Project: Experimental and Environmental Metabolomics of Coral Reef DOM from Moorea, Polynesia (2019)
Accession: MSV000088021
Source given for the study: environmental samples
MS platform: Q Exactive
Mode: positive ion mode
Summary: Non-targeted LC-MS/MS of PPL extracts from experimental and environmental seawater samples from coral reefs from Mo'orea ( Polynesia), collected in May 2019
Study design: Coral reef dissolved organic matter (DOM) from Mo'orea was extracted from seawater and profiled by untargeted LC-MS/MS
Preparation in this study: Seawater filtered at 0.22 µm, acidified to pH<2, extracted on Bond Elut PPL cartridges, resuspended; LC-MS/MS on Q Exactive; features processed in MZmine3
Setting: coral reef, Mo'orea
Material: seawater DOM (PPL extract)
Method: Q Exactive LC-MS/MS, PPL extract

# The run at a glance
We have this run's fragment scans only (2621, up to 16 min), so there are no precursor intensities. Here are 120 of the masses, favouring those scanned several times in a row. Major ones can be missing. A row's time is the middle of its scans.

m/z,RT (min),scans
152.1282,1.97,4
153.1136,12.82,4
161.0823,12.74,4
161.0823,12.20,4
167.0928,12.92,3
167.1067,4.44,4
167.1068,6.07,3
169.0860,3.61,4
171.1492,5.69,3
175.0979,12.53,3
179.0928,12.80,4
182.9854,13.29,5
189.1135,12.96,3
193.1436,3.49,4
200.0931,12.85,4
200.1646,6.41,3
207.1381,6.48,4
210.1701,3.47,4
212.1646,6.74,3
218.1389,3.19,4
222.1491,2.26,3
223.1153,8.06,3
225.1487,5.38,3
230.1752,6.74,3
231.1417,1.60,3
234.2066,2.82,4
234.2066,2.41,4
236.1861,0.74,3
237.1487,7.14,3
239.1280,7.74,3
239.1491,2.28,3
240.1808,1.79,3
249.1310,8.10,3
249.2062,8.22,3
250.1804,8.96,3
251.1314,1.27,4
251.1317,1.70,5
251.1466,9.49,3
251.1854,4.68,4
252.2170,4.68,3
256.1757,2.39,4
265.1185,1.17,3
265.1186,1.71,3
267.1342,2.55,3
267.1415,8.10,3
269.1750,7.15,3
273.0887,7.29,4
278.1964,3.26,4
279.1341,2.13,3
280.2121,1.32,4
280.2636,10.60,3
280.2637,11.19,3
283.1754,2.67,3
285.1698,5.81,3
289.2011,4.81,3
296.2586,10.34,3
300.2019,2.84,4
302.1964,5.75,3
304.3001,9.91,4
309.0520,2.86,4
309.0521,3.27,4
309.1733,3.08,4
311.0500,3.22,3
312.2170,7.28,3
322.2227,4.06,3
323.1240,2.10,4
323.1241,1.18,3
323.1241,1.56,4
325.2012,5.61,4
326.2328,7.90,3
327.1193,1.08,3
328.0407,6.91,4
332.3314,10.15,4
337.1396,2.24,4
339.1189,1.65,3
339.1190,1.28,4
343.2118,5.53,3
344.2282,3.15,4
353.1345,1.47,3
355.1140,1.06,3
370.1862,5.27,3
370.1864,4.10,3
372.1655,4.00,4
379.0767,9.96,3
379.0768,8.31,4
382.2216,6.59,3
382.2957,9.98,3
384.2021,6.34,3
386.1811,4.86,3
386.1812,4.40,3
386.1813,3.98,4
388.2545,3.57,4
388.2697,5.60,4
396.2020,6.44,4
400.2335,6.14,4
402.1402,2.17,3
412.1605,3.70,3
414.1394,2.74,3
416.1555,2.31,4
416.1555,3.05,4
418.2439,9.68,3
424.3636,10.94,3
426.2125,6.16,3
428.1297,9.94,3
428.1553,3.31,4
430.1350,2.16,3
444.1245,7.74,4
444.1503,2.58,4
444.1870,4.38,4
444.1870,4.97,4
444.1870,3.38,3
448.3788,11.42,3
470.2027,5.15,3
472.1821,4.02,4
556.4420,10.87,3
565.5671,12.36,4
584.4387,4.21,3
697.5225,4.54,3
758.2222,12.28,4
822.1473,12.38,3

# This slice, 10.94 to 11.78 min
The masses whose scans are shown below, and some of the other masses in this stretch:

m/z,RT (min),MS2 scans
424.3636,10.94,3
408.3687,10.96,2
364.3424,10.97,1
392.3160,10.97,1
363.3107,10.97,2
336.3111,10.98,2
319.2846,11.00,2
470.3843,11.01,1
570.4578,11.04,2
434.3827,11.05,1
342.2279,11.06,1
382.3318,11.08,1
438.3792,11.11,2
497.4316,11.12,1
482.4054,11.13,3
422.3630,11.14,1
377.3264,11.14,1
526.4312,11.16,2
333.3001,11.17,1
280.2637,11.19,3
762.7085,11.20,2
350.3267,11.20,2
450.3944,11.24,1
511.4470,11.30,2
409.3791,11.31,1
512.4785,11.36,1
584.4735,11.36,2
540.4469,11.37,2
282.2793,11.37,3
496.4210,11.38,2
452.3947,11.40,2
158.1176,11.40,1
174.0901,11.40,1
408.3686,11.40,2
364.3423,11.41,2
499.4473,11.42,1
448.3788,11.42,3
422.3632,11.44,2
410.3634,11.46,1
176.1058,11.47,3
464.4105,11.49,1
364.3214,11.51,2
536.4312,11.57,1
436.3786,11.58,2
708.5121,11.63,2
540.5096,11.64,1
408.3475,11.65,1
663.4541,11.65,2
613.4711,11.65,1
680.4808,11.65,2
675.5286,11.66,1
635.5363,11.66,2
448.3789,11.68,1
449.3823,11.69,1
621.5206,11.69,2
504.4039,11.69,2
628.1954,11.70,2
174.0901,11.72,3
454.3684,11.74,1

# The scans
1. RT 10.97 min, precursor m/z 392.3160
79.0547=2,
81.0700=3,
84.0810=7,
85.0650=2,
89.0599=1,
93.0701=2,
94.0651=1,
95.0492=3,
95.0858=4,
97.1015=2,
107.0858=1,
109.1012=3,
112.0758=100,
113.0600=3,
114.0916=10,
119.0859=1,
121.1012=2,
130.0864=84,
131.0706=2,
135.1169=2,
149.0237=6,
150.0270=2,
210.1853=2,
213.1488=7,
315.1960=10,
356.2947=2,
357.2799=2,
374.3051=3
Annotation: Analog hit: FA 18:2 amide of gamma-aminobutyric acid | [M+H]+ | delta +26.0157 | +C2H2. 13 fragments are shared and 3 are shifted. So [M+H]+ of C24H41NO3. The formula is firmer than the structure.
Annotated peaks: 79.0547: C6H7+; 81.0700: C6H9+; 93.0701: C7H9+; 95.0858: C7H11+; 97.1015: C7H13+; 107.0858: C8H11+; 109.1012: C8H13+; 112.0758: C6H10NO+; 113.0600: C6H9O2+; 119.0859: C9H11+; 121.1012: C9H13+; 130.0864: C6H12NO2+; 135.1169: C10H15+

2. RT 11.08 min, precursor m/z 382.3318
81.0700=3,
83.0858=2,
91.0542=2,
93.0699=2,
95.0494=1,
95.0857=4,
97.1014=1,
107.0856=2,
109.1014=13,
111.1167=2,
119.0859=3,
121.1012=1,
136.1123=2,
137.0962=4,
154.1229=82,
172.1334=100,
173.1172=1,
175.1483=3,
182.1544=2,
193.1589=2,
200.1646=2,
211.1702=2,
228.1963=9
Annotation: C23H44NO3+; most likely C23H43NO3 as [M+H]+. No structure assigned. (p = 0.93). Likely class: Carboxylic acids and derivatives.
Annotated peaks: 95.0857: C7H11+; 109.1014: C8H13+; 154.1229: C9H16NO+; 172.1334: C9H18NO2+; 228.1963: C13H26NO2+

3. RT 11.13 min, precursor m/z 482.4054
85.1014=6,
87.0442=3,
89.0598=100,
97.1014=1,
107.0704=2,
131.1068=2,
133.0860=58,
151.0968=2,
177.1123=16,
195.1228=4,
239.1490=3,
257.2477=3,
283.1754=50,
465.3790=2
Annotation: C25H56NO7+; most likely C25H52O7 as [M+NH4]+. No structure assigned. (p = 0.88).
Annotated peaks: 85.1014: C6H13+; 283.1754: C12H27O7+
Ranked candidates for C25H52O7 [M+NH4]+: CCCCCCCCCCCCCOCCOCCOCCOCCOCCOCCO 0.27; CCCCCCCCCCCC(C)OCCOCCOCCOCCOCCOCCO (in silico) 0.08; not listed 0.65

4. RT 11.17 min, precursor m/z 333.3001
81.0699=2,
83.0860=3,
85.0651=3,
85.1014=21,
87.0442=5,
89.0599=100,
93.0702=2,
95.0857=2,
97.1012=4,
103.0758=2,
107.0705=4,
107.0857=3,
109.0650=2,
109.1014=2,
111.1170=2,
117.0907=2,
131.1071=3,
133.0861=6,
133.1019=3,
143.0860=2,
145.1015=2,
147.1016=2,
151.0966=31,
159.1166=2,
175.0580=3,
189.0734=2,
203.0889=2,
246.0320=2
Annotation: [M+H]+ of C19H40O4; a weak lead is 2-[2-(2-tridecoxyethoxy)ethoxy]ethanol, CCCCCCCCCCCCCOCCOCCOCCO or something close to it. (p = 0.51).
Annotated peaks: 85.1014: C6H13+; 87.0442: C4H7O2+; 151.0966: C6H15O4+
Ranked candidates for C19H40O4 [M+H]+: 2-[2-(2-tridecoxyethoxy)ethoxy]ethanol, CCCCCCCCCCCCCOCCOCCOCCO 0.18; not listed 0.82

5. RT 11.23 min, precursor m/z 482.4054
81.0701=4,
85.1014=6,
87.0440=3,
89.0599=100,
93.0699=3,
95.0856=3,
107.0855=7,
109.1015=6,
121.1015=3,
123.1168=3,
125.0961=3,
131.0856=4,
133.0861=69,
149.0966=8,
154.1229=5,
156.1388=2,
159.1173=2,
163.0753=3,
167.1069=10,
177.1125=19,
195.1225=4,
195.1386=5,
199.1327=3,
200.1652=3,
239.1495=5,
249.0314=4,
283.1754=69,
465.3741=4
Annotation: C25H56NO7+; most likely C25H52O7 as [M+NH4]+. No structure assigned. (p = 0.89).
Annotated peaks: 85.1014: C6H13+; 107.0855: C8H11+; 109.1015: C8H13+; 149.0966: C10H13O+; 154.1229: C9H16NO+; 167.1069: C10H15O2+; 195.1225: C8H19O5+; 195.1386: C12H19O2+; 239.1495: C10H23O6+; 283.1754: C12H27O7+
Ranked candidates for C25H52O7 [M+NH4]+: CCCCCCCCCCCCCOCCOCCOCCOCCOCCOCCO 0.28; CCCCCCCCCCCC(C)OCCOCCOCCOCCOCCOCCO (in silico) 0.06; not listed 0.66

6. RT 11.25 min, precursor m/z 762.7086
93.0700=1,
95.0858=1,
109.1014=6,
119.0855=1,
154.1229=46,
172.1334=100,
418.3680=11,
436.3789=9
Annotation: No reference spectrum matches. Formula: undetermined. By mass alone: 172.1334 C9H18NO2+, 154.1229 C9H16NO+, 109.1014 C8H13+.

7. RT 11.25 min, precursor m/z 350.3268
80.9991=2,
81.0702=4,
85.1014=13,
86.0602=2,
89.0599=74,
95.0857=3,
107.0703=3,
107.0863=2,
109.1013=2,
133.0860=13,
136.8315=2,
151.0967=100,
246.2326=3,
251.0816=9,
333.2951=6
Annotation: Comes out with scan 4, and the two masses fit one molecule, C19H40O4, as [M+H]+ there and [M+NH4]+ here. [M+NH4]+ of C19H40O4; a weak lead is 2-[2-(2-tridecoxyethoxy)ethoxy]ethanol, CCCCCCCCCCCCCOCCOCCOCCO or something close to it. (p = 0.58).
Annotated peaks: 85.1014: C6H13+; 151.0967: C6H15O4+

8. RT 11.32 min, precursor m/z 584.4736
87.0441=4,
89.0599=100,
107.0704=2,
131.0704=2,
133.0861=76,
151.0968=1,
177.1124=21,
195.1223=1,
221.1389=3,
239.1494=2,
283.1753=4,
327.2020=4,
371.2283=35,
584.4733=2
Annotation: [M+NH4]+ of C30H62O9; a weak lead is CCCCCCCCCCCCCCOCCOCCOCCOCCOCCOCCOCCOCCO or something close to it. (p = 0.60). Likely class: Organooxygen compounds.
Annotated peaks: 87.0441: C4H7O2+; 89.0599: C4H9O2+; 133.0861: C6H13O3+; 177.1124: C8H17O4+; 371.2283: C16H35O9+; 584.4733: C30H66NO9+ precursor

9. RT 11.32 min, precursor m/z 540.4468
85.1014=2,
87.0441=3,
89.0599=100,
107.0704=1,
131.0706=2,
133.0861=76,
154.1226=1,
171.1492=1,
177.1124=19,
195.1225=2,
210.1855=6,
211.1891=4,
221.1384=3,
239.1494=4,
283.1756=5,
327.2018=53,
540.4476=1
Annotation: [M+NH4]+ of C28H58O8; a weak lead is CCCCCCCCCCCCCCOCCOCCOCCOCCOCCOCCOCCO or something close to it. (p = 0.60).
Annotated peaks: 210.1855: C13H24NO+; 283.1756: C12H27O7+; 327.2018: C14H31O8+; 540.4476: C28H62NO8+ precursor

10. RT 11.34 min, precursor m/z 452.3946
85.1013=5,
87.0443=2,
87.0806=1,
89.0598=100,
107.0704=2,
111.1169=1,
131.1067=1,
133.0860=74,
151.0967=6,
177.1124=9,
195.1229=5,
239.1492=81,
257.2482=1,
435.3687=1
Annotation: [M+NH4]+ of C24H50O6; probably CCCCCCCCCCCCCCOCCOCCOCCOCCOCCO or a near isomer. (p = 0.75).
Annotated peaks: 85.1013: C6H13+; 151.0967: C6H15O4+; 195.1229: C8H19O5+; 239.1492: C10H23O6+

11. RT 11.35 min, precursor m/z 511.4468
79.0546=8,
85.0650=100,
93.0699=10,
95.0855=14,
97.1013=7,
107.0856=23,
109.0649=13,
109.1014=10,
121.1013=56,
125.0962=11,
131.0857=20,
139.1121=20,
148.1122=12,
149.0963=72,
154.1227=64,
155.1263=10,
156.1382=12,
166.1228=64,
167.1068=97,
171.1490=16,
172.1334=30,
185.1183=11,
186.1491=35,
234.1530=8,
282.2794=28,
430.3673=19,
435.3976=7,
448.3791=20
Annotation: Ion formula probably C30H59N2O4+. (p = 0.65).
Annotated peaks: 79.0546: C6H7+; 85.0650: C5H9O+; 93.0699: C7H9+; 95.0855: C7H11+; 97.1013: C7H13+; 107.0856: C8H11+; 109.0649: C7H9O+; 109.1014: C8H13+; 121.1013: C9H13+; 125.0962: C8H13O+; 131.0857: C10H11+; 139.1121: C9H15O+; 148.1122: C10H14N+; 149.0963: C10H13O+; 154.1227: C9H16NO+; 156.1382: C9H18NO+; 166.1228: C10H16NO+; 167.1068: C10H15O2+; 171.1490: C9H19N2O+; 172.1334: C9H18NO2+; 185.1183: C10H17O3+; 186.1491: C10H20NO2+; 282.2794: C18H36NO+; 430.3673: C28H48NO2+; 448.3791: C28H50NO3+

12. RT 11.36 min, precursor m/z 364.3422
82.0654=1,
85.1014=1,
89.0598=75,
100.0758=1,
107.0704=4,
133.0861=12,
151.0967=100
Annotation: [M+NH4]+ of C20H42O4; a weak lead is 2-[2-(2-tetradecoxyethoxy)ethoxy]ethanol, CCCCCCCCCCCCCCOCCOCCOCCO or something close to it. (p = 0.60).
Annotated peaks: 107.0704: C4H11O3+; 151.0967: C6H15O4+

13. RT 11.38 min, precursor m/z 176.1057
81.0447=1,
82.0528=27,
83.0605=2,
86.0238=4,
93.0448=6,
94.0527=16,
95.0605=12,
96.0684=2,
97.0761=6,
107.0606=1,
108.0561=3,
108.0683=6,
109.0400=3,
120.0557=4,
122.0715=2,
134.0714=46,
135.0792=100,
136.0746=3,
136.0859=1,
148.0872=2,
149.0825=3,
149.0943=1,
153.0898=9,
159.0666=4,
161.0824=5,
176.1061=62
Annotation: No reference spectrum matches. Formula: undetermined. By mass alone: 161.0824 C8H9N4+, 134.0714 C7H8N3+.

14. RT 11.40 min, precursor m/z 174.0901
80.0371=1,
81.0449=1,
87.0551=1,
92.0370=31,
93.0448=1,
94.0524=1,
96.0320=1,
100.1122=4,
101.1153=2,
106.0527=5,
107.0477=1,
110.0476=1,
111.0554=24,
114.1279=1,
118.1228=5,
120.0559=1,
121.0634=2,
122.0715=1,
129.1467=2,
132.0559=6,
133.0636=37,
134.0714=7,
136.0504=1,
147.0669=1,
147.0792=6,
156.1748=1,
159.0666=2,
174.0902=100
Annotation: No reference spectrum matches. Formula: undetermined. Mass differences fit HCN to 147.0792. By mass alone: 159.0666 C8H7N4+, 134.0714 C7H8N3+, 132.0559 C7H6N3+, 100.1122 C6H14N+.

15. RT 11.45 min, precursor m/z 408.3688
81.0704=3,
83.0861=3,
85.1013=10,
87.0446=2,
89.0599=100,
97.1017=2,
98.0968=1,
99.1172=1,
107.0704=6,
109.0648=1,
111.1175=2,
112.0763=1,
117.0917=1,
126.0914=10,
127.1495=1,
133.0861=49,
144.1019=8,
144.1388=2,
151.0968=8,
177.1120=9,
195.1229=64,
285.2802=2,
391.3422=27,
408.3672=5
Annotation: [M+NH4]+ of C22H46O5; a weak lead is 2-[2-[2-(2-tetradecoxyethoxy)ethoxy]ethoxy]ethanol, CCCCCCCCCCCCCCOCCOCCOCCOCCO or something close to it. (p = 0.68).
Annotated peaks: 85.1013: C6H13+; 107.0704: C4H11O3+; 151.0968: C6H15O4+; 195.1229: C8H19O5+; 391.3422: C22H47O5+ (loss of NH3); 408.3672: C22H50NO5+ precursor

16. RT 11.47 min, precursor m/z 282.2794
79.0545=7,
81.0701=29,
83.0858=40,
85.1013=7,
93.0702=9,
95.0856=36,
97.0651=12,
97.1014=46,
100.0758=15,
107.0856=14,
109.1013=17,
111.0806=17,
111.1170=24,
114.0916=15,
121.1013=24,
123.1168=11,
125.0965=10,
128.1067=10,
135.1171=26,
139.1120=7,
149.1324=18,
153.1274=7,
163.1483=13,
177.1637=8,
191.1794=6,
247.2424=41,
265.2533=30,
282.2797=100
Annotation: A weak lead: FA 18:1 amide, C18H35NO, [M+H]+. (p = 0.64).
Annotated peaks: 79.0545: C6H7+; 81.0701: C6H9+; 83.0858: C6H11+; 85.1013: C6H13+; 93.0702: C7H9+; 95.0856: C7H11+; 97.0651: C6H9O+; 97.1014: C7H13+; 100.0758: C5H10NO+; 107.0856: C8H11+; 109.1013: C8H13+; 111.0806: C7H11O+; 111.1170: C8H15+; 114.0916: C6H12NO+; 121.1013: C9H13+; 123.1168: C9H15+; 125.0965: C8H13O+; 128.1067: C7H14NO+; 135.1171: C10H15+; 139.1120: C9H15O+; 149.1324: C11H17+; 153.1274: C10H17O+; 247.2424: C18H31+ (loss of H2O + NH3); 265.2533: C18H33O+ (loss of NH3); 282.2797: C18H36NO+ precursor

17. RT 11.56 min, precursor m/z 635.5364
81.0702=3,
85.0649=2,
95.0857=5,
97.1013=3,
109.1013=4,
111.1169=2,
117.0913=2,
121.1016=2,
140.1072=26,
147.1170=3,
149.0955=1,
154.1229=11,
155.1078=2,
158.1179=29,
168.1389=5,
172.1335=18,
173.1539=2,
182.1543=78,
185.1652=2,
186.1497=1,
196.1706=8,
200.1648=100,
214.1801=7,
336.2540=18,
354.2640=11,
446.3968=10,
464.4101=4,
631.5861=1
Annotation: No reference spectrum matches. Ranked ion formulas (unconfirmed): C38H71N2O5+, score 0.71. Assuming C38H71N2O5+: fragment formulas: 354.2640 C20H36NO4+, 336.2540 C20H34NO3+, 214.1801 C12H24NO2+, 200.1648 C11H22NO2+, 196.1706 C12H22NO+, 182.1543 C11H20NO+, 172.1335 C9H18NO2+, 168.1389 C10H18NO+, 158.1179 C8H16NO2+, 154.1229 C9H16NO+, 140.1072 C8H14NO+, 109.1013 C8H13+, 95.0857 C7H11+.

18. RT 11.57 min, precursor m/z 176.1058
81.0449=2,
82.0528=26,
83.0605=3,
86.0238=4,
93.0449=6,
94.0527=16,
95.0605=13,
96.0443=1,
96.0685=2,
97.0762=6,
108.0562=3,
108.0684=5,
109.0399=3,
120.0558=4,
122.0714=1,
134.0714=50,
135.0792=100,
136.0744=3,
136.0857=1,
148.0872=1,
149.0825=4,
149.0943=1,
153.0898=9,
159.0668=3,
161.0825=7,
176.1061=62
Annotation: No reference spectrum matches. Formula: undetermined. By mass alone: 161.0825 C8H9N4+, 134.0714 C7H8N3+.

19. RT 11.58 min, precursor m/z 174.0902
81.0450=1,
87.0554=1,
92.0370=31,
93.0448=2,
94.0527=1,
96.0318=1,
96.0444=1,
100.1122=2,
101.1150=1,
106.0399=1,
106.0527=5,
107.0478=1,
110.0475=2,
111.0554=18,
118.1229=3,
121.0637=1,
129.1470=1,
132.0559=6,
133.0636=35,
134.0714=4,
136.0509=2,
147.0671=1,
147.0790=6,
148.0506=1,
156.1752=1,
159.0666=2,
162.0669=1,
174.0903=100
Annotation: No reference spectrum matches. Formula: undetermined. Mass differences fit HCN to 147.0790. By mass alone: 134.0714 C7H8N3+, 132.0559 C7H6N3+, 100.1122 C6H14N+.

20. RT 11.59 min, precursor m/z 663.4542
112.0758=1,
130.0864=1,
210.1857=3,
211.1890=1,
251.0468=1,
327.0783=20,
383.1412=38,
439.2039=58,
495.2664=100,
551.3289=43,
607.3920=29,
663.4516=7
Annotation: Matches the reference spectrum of Tris(2,4-di-tert-butylphenyl)phosphate. Formula C42H63O4P, ion [M+H]+, structure CC(C)(C)c1ccc(OP(=O)(Oc2ccc(C(C)(C)C)cc2C(C)(C)C)Oc2ccc(C(C)(C)C)cc2C(C)(C)C)c(C(C)(C)C)c1.
Annotated peaks: 383.1412: C22H24O4P+; 439.2039: C26H32O4P+; 495.2664: C30H40O4P+; 551.3289: C34H48O4P+; 607.3920: C38H56O4P+ (loss of C4H8); 663.4516: C42H64O4P+ precursor

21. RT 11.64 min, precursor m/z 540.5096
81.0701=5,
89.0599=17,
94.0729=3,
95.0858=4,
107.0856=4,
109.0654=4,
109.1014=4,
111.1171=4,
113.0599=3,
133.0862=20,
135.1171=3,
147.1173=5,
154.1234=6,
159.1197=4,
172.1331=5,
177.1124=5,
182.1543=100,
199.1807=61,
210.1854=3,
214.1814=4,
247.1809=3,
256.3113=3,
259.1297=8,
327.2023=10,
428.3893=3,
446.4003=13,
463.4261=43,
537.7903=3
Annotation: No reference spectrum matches. Formula: undetermined. By mass alone: 172.1331 C9H18NO2+, 147.1173 C11H15+, 133.0862 C6H13O3+, 89.0599 C4H9O2+, 81.0701 C6H9+. Often a marker: 133.0862 (polyethylene glycol unit), 89.0599 (polyethylene glycol unit); isomers are possible.

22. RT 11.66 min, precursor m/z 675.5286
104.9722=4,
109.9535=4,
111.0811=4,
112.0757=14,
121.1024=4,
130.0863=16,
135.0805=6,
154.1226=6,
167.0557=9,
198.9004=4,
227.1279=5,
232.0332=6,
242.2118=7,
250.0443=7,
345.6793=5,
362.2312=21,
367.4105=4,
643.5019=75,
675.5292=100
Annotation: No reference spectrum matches. Formula: undetermined. Mass differences fit CH4O to 643.5019. By mass alone: 154.1226 C9H16NO+, 135.0805 C9H11O+, 130.0863 C6H12NO2+, 112.0757 C6H10NO+, 111.0811 C7H11O+.

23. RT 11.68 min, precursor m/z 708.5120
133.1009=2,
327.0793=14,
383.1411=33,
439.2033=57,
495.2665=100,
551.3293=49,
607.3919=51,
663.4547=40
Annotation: Likely siloxane background ion. A better scan would help confirm this. (p = 0.93)

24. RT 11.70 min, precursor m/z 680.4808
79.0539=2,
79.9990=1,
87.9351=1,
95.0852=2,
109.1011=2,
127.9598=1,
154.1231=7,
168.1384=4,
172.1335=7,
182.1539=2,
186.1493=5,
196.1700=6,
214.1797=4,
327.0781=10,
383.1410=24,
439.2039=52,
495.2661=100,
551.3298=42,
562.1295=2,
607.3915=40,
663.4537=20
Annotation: Elutes with scan 20, and the two masses fit one molecule, C42H63O4P, as [M+H]+ there and [M+NH4]+ here. [M+NH4]+ of C42H63O4P, probably Tris(2,4-di-tert-butylphenyl)phosphate, CC(C)(C)c1ccc(OP(=O)(Oc2ccc(C(C)(C)C)cc2C(C)(C)C)Oc2ccc(C(C)(C)C)cc2C(C)(C)C)c(C(C)(C)C)c1. (p = 0.83).
Annotated peaks: 154.1231: C9H16NO+; 196.1700: C12H22NO+; 327.0781: C18H16O4P+; 383.1410: C22H24O4P+; 439.2039: C26H32O4P+; 495.2661: C30H40O4P+; 551.3298: C34H48O4P+; 607.3915: C38H56O4P+ (loss of C4H11N); 663.4537: C42H64O4P+ (loss of NH3)
Ranked candidates for C42H63O4P [M+NH4]+: Tris(2,4-di-tert-butylphenyl)phosphate, CC(C)(C)c1ccc(OP(=O)(Oc2ccc(C(C)(C)C)cc2C(C)(C)C)Oc2ccc(C(C)(C)C)cc2C(C)(C)C)c(C(C)(C)C)c1 0.83; not listed 0.17

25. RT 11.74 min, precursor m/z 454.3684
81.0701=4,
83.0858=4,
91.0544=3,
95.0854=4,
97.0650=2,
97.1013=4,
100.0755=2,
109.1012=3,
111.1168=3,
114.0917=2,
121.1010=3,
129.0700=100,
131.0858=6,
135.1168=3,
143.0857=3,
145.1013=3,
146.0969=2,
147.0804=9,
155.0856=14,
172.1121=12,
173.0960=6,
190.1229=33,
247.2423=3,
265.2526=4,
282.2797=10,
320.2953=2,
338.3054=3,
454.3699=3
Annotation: Ion formula probably C30H48NO2+. (p = 0.75).
Annotated peaks: 83.0858: C6H11+; 95.0854: C7H11+; 97.1013: C7H13+; 129.0700: C10H9+; 131.0858: C10H11+; 147.0804: C10H11O+; 155.0856: C12H11+; 172.1121: C12H14N+; 173.0960: C12H13O+; 190.1229: C12H16NO+; 282.2797: C18H36NO+; 454.3699: C30H48NO2+ precursor

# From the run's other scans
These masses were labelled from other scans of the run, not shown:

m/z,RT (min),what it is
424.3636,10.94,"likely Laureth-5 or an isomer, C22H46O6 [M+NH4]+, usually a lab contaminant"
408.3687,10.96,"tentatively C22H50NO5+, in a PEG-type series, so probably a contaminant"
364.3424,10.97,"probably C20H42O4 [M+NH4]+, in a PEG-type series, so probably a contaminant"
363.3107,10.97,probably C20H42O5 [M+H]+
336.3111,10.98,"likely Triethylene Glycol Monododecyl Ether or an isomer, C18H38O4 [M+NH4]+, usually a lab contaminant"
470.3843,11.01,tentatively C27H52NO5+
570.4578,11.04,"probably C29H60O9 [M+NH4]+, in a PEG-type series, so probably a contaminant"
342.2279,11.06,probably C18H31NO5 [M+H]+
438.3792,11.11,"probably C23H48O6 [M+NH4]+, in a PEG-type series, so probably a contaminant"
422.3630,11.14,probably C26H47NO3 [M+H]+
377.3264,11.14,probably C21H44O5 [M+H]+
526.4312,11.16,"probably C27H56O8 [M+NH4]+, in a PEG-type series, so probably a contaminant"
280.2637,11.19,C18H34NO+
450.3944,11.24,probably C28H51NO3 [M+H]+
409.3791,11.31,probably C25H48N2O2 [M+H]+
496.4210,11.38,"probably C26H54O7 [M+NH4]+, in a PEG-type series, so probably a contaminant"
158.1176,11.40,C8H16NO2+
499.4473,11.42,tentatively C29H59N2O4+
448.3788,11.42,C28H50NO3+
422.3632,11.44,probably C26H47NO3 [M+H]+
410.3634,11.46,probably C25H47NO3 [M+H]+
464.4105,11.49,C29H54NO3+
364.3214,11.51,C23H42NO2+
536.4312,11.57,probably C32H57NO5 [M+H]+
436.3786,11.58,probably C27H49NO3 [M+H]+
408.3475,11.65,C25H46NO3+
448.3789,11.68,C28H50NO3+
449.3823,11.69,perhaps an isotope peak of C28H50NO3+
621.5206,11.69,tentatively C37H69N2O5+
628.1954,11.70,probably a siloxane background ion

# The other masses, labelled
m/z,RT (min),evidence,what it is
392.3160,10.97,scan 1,probably C24H41NO3 [M+H]+
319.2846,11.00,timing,"probably [M+H]+ of the molecule that gives 336.3111 (likely Triethylene Glycol Monododecyl Ether or an isomer), usually a lab contaminant"
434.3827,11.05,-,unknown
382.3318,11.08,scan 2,probably C23H43NO3 [M+H]+
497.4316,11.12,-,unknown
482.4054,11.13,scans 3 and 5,"probably C25H52O7 [M+NH4]+, in a PEG-type series, so probably a contaminant"
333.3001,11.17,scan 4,"tentatively 2-[2-(2-tridecoxyethoxy)ethoxy]ethanol or an isomer, C19H40O4 [M+H]+, usually a lab contaminant"
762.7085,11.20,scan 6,unknown
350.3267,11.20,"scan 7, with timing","probably [M+NH4]+ of the molecule that gives 333.3001 (tentatively 2-[2-(2-tridecoxyethoxy)ethoxy]ethanol or an isomer), usually a lab contaminant"
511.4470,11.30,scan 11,tentatively C30H59N2O4+
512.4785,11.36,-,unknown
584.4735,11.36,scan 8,"tentatively CCCCCCCCCCCCCCOCCOCCOCCOCCOCCOCCOCCOCCO or an isomer, C30H62O9 [M+NH4]+, usually a lab contaminant"
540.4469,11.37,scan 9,"tentatively CCCCCCCCCCCCCCOCCOCCOCCOCCOCCOCCOCCO or an isomer, C28H58O8 [M+NH4]+, usually a lab contaminant"
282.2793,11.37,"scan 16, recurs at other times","tentatively FA 18:1 amide, C18H35NO [M+H]+, usually a lab contaminant (perhaps background, or a peak's tail)"
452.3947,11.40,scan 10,"likely CCCCCCCCCCCCCCOCCOCCOCCOCCOCCO or an isomer, C24H50O6 [M+NH4]+, usually a lab contaminant"
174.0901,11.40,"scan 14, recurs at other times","unknown (perhaps background, or a peak's tail)"
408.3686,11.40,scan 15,"tentatively 2-[2-[2-(2-tetradecoxyethoxy)ethoxy]ethoxy]ethanol or an isomer, C22H46O5 [M+NH4]+, usually a lab contaminant"
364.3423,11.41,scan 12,"tentatively 2-[2-(2-tetradecoxyethoxy)ethoxy]ethanol or an isomer, C20H42O4 [M+NH4]+, usually a lab contaminant"
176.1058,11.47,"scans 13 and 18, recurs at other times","unknown (perhaps background, or a peak's tail)"
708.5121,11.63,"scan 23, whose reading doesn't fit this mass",unknown
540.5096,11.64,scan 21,unknown
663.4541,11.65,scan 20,"putatively Tris(2,4-di-tert-butylphenyl)phosphate, C42H63O4P [M+H]+, usually a lab contaminant"
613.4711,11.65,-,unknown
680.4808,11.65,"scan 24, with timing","probably [M+NH4]+ of the molecule that gives 663.4541 (putatively Tris(2,4-di-tert-butylphenyl)phosphate), usually a lab contaminant"
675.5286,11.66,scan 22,unknown
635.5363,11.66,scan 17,unknown
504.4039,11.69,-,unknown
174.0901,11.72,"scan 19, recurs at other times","unknown (perhaps background, or a peak's tail)"
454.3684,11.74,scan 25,tentatively C30H48NO2+

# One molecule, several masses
- At 10.98 min, 2 masses probably come from one molecule, likely Triethylene Glycol Monododecyl Ether or an isomer (C18H38O4), usually a lab contaminant: 336.3111 [M+NH4]+ and 319.2846 [M+H]+.
- At 11.17 min, 2 masses probably come from one molecule, tentatively 2-[2-(2-tridecoxyethoxy)ethoxy]ethanol or an isomer (C19H40O4), usually a lab contaminant: 333.3001 [M+H]+ and 350.3267 [M+NH4]+.
- At 11.65 min, 2 masses probably come from one molecule, putatively Tris(2,4-di-tert-butylphenyl)phosphate (C42H63O4P), usually a lab contaminant: 663.4541 [M+H]+ and 680.4808 [M+NH4]+.